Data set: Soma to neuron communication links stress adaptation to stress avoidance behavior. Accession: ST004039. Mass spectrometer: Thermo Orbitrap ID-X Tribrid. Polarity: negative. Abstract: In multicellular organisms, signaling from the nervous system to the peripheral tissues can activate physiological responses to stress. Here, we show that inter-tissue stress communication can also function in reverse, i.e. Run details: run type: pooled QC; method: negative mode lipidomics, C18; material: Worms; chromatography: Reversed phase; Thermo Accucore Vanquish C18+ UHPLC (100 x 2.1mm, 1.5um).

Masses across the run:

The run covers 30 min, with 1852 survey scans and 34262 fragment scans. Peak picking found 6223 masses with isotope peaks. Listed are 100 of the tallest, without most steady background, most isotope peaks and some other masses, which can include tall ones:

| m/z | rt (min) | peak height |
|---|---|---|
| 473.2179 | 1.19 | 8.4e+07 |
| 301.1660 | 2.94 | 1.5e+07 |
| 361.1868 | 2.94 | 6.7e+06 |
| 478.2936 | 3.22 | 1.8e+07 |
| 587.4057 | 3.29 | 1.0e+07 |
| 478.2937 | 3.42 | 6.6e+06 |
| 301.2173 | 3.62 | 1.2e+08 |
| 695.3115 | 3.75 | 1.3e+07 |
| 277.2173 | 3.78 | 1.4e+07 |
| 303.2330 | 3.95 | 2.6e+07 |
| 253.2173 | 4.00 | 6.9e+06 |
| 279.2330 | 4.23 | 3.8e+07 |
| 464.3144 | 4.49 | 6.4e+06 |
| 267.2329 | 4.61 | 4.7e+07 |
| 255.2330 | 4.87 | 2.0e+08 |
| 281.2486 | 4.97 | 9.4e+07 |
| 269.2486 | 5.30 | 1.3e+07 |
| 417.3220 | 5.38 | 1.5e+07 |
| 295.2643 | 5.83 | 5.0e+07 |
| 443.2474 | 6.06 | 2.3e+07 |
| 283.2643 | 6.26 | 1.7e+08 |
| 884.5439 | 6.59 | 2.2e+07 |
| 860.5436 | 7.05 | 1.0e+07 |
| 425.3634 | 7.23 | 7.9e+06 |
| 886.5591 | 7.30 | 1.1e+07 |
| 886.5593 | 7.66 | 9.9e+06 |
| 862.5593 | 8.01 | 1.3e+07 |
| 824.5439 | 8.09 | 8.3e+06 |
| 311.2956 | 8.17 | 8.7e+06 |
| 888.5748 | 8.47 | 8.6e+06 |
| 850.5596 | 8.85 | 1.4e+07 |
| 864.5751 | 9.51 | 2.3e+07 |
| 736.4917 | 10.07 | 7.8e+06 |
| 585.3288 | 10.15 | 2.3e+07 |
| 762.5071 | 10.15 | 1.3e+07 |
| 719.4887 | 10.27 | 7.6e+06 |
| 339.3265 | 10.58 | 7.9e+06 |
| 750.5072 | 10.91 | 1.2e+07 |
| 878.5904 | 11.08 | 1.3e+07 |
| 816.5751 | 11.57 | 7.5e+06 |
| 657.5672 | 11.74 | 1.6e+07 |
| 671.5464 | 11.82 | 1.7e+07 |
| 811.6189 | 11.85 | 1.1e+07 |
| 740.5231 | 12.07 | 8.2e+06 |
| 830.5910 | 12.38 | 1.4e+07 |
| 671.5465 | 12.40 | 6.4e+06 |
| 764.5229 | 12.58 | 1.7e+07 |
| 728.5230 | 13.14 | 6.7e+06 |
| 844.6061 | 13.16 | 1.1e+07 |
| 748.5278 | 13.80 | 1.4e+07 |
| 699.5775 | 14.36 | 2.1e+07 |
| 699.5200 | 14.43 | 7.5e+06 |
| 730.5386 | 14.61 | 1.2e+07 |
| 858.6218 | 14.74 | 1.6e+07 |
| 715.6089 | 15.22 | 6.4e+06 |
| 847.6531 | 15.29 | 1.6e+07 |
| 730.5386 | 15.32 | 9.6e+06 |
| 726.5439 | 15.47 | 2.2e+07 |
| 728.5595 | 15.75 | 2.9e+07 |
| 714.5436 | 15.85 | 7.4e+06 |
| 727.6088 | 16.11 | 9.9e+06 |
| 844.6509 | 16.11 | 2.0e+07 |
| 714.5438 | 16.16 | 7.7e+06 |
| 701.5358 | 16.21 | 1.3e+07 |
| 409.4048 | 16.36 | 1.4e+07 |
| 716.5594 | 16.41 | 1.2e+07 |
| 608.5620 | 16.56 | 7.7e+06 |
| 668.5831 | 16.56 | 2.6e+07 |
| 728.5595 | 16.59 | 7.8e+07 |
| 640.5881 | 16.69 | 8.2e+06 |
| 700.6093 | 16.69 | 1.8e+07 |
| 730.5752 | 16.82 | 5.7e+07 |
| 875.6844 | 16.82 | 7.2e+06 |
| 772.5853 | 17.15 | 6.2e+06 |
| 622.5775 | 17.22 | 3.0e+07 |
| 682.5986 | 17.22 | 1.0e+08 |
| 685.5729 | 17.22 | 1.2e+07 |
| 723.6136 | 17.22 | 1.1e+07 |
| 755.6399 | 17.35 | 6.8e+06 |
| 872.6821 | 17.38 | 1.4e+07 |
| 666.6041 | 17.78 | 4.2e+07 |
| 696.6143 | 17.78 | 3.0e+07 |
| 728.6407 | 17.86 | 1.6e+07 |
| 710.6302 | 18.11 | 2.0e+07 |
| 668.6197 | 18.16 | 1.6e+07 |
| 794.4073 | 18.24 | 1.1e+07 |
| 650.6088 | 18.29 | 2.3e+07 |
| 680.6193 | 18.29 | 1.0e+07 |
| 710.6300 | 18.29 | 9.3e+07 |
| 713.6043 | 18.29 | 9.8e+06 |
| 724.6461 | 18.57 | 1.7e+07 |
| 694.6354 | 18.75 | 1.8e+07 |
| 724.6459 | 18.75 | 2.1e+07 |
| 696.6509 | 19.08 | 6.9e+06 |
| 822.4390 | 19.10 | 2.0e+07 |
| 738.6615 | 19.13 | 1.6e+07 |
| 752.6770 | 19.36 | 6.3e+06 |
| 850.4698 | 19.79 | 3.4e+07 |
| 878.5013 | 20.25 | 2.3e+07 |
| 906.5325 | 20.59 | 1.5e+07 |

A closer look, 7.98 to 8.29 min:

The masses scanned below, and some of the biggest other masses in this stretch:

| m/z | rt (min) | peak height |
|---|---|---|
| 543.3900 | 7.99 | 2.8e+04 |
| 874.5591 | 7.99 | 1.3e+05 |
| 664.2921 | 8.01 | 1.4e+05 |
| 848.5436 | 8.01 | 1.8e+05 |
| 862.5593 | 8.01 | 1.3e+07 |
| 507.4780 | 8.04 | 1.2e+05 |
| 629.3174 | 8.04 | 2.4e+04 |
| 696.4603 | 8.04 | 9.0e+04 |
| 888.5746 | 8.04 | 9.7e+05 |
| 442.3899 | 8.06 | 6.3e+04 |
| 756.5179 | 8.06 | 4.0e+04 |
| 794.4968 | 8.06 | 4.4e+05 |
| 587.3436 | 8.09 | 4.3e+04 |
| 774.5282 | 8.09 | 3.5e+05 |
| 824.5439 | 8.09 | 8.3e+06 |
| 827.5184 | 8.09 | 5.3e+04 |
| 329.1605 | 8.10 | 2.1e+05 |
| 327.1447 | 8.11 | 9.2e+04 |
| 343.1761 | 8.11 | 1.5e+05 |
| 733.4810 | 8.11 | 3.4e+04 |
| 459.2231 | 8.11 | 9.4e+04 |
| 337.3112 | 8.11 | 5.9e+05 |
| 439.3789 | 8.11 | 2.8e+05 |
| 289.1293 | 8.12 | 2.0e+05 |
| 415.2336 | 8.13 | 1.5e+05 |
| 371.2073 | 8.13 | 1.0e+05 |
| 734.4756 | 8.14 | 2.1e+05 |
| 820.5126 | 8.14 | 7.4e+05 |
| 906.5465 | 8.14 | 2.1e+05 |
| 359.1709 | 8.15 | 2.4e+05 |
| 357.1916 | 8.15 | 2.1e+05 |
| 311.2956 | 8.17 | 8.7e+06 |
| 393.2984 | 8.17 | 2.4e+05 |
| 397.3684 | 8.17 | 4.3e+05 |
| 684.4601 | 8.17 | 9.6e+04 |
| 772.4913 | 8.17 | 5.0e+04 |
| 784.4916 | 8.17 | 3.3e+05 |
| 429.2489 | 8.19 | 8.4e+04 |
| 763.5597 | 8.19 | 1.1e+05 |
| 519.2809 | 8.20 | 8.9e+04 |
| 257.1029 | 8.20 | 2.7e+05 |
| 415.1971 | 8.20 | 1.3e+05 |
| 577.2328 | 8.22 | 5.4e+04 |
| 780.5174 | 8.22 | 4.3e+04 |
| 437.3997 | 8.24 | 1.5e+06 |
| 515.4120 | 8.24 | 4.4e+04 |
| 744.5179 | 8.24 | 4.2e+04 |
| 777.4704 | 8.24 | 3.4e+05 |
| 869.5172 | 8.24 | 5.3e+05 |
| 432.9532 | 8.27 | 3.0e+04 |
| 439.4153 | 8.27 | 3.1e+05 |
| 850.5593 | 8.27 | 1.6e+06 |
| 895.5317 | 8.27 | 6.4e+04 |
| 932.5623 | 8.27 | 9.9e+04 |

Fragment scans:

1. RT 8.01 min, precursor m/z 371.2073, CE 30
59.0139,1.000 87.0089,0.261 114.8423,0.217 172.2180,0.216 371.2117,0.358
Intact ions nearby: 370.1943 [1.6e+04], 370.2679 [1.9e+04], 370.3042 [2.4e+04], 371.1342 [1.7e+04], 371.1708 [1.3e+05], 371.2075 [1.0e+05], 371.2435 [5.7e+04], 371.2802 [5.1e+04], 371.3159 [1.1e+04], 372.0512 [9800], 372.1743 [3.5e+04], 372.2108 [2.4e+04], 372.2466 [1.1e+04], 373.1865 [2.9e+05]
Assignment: Composition C19H31O7-; not identified further.
Annotated peaks:
  59.0139 C2H3O2-
  87.0089 C3H3O3-
  371.2117 C19H31O7- precursor

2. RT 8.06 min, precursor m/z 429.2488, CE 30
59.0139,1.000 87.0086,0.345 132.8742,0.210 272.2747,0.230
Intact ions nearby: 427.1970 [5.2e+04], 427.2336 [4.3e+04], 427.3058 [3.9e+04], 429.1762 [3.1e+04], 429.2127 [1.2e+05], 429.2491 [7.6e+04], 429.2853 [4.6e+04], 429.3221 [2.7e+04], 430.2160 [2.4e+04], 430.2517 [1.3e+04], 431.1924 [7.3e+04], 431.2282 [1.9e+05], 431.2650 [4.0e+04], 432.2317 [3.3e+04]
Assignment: Composition C22H37O8-; not identified further.
Annotated peaks:
  59.0139 C2H3O2-
  87.0086 C3H3O3-

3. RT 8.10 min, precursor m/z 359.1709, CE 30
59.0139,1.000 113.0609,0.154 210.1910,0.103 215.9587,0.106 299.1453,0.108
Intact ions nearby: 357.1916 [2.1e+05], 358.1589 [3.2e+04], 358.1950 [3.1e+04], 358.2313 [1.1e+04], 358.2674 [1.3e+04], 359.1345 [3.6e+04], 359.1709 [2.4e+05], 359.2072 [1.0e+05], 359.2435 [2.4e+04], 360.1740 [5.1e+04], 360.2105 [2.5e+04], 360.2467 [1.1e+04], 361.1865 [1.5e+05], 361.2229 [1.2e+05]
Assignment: Ion formula probably C17H27O8-.
Annotated peaks:
  59.0139 C2H3O2-
  113.0609 C6H9O2-

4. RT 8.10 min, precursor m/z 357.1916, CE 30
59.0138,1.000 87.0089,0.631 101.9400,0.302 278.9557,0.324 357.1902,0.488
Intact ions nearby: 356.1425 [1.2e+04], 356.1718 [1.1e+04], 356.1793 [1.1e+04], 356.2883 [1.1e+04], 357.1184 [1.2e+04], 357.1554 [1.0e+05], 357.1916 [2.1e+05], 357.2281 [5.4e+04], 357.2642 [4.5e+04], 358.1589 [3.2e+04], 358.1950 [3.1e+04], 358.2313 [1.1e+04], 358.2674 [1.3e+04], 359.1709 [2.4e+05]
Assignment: Ion formula probably C18H29O7-. The spectrum may be mixed.
Annotated peaks:
  59.0138 C2H3O2-
  87.0089 C3H3O3-
  357.1902 C18H29O7- precursor

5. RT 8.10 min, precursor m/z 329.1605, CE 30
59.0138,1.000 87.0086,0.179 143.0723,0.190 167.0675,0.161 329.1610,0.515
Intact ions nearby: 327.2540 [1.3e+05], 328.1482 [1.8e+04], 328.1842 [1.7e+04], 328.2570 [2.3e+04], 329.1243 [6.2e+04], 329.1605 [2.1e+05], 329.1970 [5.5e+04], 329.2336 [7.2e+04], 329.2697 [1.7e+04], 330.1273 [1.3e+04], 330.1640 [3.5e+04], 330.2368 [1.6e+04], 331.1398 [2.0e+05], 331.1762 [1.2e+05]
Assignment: Composition C16H25O7-; not identified further. This scan alone may not settle the call.
Annotated peaks:
  59.0138 C2H3O2-
  87.0086 C3H3O3-
  143.0723 C7H11O3-
  329.1610 C16H25O7- precursor

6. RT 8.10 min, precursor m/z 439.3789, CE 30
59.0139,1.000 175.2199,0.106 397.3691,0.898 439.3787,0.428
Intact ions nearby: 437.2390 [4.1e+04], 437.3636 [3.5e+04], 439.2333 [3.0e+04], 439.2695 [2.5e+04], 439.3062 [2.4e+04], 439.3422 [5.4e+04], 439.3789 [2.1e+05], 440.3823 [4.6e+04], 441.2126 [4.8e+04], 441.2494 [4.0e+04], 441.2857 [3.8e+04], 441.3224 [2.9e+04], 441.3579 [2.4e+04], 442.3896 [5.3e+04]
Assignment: Ion C27H51O4-, likely [M-H]- of C27H52O4; structure open. Class: Fatty Acyls.
Structure candidates for C27H52O4 [M-H]-, most likely first:
  9-acetyloxypentacosanoic acid, CCCCCCCCCCCCCCCCC(CCCCCCCC(=O)O)OC(C)=O (0.07)
  2-acetyloxypentacosanoic acid, CCCCCCCCCCCCCCCCCCCCCCCC(OC(C)=O)C(=O)O (0.07)
  other (0.86)
Annotated peaks:
  59.0139 C2H3O2-
  397.3691 C25H49O3- (C2H2O lost)
  439.3787 C27H51O4- precursor

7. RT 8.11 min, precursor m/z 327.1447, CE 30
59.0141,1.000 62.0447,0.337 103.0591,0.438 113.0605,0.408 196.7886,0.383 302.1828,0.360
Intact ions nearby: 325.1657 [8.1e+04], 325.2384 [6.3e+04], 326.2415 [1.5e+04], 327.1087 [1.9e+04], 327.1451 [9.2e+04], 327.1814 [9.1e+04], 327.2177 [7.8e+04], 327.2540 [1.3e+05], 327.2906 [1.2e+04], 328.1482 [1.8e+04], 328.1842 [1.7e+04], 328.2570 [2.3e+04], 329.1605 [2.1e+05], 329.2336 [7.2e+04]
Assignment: Ion formula probably C16H23O7-. This scan alone may not settle the call. The spectrum may be mixed.

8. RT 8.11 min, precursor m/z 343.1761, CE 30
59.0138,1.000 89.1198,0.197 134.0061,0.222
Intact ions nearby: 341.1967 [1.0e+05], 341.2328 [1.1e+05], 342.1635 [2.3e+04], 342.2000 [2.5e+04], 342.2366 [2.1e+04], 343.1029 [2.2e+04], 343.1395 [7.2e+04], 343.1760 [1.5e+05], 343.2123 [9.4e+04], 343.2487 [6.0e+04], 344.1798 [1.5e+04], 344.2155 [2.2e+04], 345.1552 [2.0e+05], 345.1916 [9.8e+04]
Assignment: Ion formula probably C17H27O7-. The spectrum may be mixed.
Annotated peaks:
  59.0138 C2H3O2-

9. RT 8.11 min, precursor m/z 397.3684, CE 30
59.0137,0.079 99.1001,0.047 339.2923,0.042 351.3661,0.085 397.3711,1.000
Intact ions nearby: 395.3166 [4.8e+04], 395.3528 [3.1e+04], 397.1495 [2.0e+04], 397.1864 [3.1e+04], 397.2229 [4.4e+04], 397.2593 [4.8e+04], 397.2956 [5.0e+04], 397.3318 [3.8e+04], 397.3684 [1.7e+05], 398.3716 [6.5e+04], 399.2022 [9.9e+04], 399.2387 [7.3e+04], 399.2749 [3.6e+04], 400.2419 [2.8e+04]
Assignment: Ion formula probably C25H49O3-. The spectrum may be mixed.

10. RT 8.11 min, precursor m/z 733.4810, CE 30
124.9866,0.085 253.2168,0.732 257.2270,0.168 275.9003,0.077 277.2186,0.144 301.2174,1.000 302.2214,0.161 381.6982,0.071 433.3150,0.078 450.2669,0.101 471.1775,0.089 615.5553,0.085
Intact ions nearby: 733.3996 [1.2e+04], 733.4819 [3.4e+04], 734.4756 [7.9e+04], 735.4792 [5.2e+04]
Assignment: Tentatively the lipid PA 39:6 (C42H71O8P, [M-H]-).
Annotated peaks:
  253.2168 C16H29O2-
  257.2270 C19H29-
  301.2174 C20H29O2-

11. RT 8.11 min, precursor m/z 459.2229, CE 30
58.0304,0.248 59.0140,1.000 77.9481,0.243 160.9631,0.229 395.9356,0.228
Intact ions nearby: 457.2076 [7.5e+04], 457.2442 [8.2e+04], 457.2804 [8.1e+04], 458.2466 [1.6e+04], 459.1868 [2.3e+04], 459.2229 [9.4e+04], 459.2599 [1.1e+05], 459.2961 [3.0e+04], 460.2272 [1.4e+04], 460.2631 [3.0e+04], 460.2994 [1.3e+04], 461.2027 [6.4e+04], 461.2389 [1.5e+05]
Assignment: Ion formula probably C22H35O10-. This scan alone may not settle the call. The spectrum may be mixed.
Annotated peaks:
  59.0140 C2H3O2-

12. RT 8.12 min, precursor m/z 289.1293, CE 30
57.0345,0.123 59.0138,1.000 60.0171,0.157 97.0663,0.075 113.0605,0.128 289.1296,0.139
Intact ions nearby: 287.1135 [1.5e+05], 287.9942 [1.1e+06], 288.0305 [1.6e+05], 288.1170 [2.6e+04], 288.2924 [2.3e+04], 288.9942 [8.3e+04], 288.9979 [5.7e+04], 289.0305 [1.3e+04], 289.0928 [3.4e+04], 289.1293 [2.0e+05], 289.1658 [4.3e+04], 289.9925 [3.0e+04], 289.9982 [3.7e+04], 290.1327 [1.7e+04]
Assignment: Ion formula probably C13H21O7-. The spectrum may be mixed.
Annotated peaks:
  57.0345 C3H5O-
  59.0138 C2H3O2-
  97.0663 C6H9O-
  113.0605 C6H9O2-
  289.1296 C13H21O7- precursor

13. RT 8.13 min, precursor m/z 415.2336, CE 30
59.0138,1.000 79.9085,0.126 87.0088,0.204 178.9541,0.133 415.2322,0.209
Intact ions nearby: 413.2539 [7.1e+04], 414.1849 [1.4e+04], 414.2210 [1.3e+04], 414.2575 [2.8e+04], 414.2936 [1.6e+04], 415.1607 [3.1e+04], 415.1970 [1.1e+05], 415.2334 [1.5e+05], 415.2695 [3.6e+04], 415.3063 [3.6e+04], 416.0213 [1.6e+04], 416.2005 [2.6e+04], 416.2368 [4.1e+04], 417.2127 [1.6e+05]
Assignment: Ion formula probably C21H35O8-. The spectrum may be mixed.
Annotated peaks:
  59.0138 C2H3O2-
  87.0088 C3H3O3-
  415.2322 C21H35O8- precursor

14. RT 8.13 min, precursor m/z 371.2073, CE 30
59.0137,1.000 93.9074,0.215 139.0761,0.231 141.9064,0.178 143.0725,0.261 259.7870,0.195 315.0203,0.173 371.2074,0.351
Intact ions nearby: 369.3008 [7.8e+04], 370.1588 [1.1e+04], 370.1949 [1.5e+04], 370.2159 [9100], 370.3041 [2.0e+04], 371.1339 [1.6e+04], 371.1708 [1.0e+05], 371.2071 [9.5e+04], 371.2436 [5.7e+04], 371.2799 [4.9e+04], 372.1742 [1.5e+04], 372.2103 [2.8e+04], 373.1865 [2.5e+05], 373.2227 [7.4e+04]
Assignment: Ion formula probably C19H31O7-. The spectrum may be mixed.
Annotated peaks:
  59.0137 C2H3O2-
  139.0761 C8H11O2-
  371.2074 C19H31O7- precursor

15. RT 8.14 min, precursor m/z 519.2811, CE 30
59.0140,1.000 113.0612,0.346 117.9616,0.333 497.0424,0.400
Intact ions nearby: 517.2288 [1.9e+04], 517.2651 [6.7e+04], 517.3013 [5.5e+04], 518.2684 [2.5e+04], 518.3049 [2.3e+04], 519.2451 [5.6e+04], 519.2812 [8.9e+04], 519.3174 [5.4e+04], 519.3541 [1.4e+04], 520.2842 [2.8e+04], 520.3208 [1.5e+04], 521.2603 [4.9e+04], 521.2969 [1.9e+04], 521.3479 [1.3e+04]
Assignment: Ion formula probably C25H43O11-. Another ion of the same compound would help confirm this. The spectrum may be mixed.
Annotated peaks:
  59.0140 C2H3O2-
  113.0612 C6H9O2-

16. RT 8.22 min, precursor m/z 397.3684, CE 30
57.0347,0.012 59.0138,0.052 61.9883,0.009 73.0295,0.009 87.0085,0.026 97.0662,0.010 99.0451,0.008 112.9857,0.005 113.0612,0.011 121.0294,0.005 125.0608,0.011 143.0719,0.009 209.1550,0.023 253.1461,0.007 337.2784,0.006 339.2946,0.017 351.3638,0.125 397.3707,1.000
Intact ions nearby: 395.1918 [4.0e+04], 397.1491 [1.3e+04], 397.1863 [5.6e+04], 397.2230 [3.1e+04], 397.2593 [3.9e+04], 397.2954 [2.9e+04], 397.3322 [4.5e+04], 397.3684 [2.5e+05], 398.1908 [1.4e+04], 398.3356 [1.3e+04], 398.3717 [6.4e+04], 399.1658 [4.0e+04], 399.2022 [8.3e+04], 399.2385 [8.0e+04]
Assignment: Composition C25H49O3-; not identified further. Class: Fatty Acyls.
Annotated peaks:
  57.0347 C3H5O-
  59.0138 C2H3O2-
  73.0295 C3H5O2-
  87.0085 C3H3O3-
  97.0662 C6H9O-
  99.0451 C5H7O2-
  113.0612 C6H9O2-
  125.0608 C7H9O2-
  143.0719 C7H11O3-
  209.1550 C13H21O2-
  351.3638 C24H47O- (CH2O2 lost)
  397.3707 C25H49O3- precursor

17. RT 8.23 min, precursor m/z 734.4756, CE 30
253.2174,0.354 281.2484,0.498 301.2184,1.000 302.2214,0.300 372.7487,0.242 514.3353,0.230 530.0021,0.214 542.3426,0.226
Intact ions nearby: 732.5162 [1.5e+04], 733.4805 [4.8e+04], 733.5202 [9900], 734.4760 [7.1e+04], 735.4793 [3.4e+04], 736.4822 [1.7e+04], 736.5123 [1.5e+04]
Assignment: Ion C41H69NO8P-, likely [M-H]- of C41H70NO8P; structure open. Class: Glycerophospholipids.
Annotated peaks:
  253.2174 C16H29O2-
  281.2484 C18H33O2-

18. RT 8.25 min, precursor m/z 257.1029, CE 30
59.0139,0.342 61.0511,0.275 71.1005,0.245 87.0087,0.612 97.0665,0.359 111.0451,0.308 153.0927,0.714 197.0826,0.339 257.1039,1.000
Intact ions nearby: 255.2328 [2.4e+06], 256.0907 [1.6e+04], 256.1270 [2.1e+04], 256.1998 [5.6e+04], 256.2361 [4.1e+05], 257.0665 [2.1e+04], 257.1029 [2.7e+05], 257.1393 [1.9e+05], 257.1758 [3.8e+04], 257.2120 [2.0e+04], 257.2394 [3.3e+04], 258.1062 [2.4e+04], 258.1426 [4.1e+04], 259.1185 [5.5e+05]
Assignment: Ion formula probably C12H17O6-. The spectrum may be mixed.
Annotated peaks:
  59.0139 C2H3O2-
  87.0087 C3H3O3-
  97.0665 C6H9O-
  111.0451 C6H7O2-
  153.0927 C9H13O2-
  197.0826 C10H13O4- (C2H4O2 lost)
  257.1039 C12H17O6- precursor

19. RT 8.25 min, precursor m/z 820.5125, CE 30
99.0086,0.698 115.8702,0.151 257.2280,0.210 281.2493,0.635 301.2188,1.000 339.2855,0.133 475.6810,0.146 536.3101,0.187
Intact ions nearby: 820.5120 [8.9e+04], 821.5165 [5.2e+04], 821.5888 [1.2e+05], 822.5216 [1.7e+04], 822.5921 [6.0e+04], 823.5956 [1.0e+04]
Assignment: Ion formula probably C45H75NO10P-.

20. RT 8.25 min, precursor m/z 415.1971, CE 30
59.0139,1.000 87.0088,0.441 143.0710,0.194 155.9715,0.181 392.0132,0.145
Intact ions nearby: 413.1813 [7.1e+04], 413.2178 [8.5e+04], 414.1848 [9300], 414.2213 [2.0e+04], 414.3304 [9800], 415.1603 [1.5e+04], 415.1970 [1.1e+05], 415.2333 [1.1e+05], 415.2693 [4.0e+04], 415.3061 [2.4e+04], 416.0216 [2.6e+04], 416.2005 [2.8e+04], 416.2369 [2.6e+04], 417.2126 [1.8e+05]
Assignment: Ion formula probably C20H31O9-. The spectrum may be mixed.
Annotated peaks:
  59.0139 C2H3O2-
  87.0088 C3H3O3-
  143.0710 C7H11O3-

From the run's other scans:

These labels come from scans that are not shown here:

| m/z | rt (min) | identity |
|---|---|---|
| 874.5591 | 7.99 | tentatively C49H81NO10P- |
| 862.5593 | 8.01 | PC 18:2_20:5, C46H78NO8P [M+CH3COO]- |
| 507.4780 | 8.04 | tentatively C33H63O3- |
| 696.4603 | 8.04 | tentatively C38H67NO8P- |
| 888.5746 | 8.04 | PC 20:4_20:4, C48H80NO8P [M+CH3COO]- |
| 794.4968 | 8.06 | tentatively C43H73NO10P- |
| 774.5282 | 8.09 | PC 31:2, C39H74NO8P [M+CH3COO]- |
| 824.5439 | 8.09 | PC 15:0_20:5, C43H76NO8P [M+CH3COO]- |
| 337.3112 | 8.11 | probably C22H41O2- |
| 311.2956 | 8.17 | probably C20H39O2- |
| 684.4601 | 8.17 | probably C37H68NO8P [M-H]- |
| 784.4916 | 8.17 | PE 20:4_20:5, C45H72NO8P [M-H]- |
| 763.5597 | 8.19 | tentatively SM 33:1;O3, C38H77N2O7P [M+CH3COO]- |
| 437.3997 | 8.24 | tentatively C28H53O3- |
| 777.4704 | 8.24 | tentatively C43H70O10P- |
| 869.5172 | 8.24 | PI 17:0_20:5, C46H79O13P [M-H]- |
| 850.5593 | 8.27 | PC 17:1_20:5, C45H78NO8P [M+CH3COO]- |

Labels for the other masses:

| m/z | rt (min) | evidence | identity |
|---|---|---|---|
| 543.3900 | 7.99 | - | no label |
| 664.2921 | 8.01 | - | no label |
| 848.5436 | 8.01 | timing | probably [M+HCOO]- of the molecule that gives 862.5593 (PC 18:2_20:5) |
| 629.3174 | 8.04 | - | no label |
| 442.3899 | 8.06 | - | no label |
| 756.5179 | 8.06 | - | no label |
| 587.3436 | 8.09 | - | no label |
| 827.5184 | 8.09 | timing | probably [M+NO3]- of the molecule that gives 824.5439 (PC 15:0_20:5) |
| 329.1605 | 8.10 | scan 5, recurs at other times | probably C16H25O7- (perhaps background, or a peak's tail) |
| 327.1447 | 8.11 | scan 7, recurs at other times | tentatively C16H23O7- (the spectrum may be mixed) (perhaps background, or a peak's tail) |
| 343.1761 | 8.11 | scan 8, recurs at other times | tentatively C17H27O7- (the spectrum may be mixed) (perhaps background, or a peak's tail) |
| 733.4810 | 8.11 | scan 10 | tentatively PA 39:6, C42H71O8P [M-H]- |
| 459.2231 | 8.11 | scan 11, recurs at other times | tentatively C22H35O10- (the spectrum may be mixed) (perhaps background, or a peak's tail) |
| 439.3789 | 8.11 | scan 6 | probably C27H52O4 [M-H]- |
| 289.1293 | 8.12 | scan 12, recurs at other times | tentatively C13H21O7- (the spectrum may be mixed) (perhaps background, or a peak's tail) |
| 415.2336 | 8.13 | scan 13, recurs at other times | tentatively C21H35O8- (the spectrum may be mixed) (perhaps background, or a peak's tail) |
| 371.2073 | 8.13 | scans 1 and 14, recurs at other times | C19H31O7- (perhaps background, or a peak's tail) |
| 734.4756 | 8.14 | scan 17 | probably C41H70NO8P [M-H]- |
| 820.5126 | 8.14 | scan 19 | tentatively C45H75NO10P- |
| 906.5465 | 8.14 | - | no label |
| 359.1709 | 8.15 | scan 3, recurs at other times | tentatively C17H27O8- (perhaps background, or a peak's tail) |
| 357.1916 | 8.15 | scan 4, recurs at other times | tentatively C18H29O7- (the spectrum may be mixed) (perhaps background, or a peak's tail) |
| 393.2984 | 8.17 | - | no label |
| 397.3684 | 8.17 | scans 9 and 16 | tentatively C25H49O3- (the spectrum may be mixed) |
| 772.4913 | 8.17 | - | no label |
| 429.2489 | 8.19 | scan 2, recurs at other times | C22H37O8- (perhaps background, or a peak's tail) |
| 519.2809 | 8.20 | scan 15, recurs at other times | tentatively C25H43O11- (the spectrum may be mixed) (perhaps background, or a peak's tail) |
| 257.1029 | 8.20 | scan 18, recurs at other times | tentatively C12H17O6- (the spectrum may be mixed) (perhaps background, or a peak's tail) |
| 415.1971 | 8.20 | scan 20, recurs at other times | tentatively C20H31O9- (the spectrum may be mixed) (perhaps background, or a peak's tail) |
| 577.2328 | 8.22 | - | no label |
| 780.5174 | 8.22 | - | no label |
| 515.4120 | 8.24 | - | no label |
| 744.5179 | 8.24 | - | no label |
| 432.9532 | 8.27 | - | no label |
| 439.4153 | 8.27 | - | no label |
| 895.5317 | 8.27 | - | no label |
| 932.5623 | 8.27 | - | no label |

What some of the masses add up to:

- At 8.01 min, 2 masses probably come from one molecule, PC 18:2_20:5 (C46H78NO8P): 862.5593 [M+CH3COO]- and 848.5436 [M+HCOO]-.
- At 8.09 min, 2 masses probably come from one molecule, PC 15:0_20:5 (C43H76NO8P): 824.5439 [M+CH3COO]- and 827.5184 [M+NO3]-.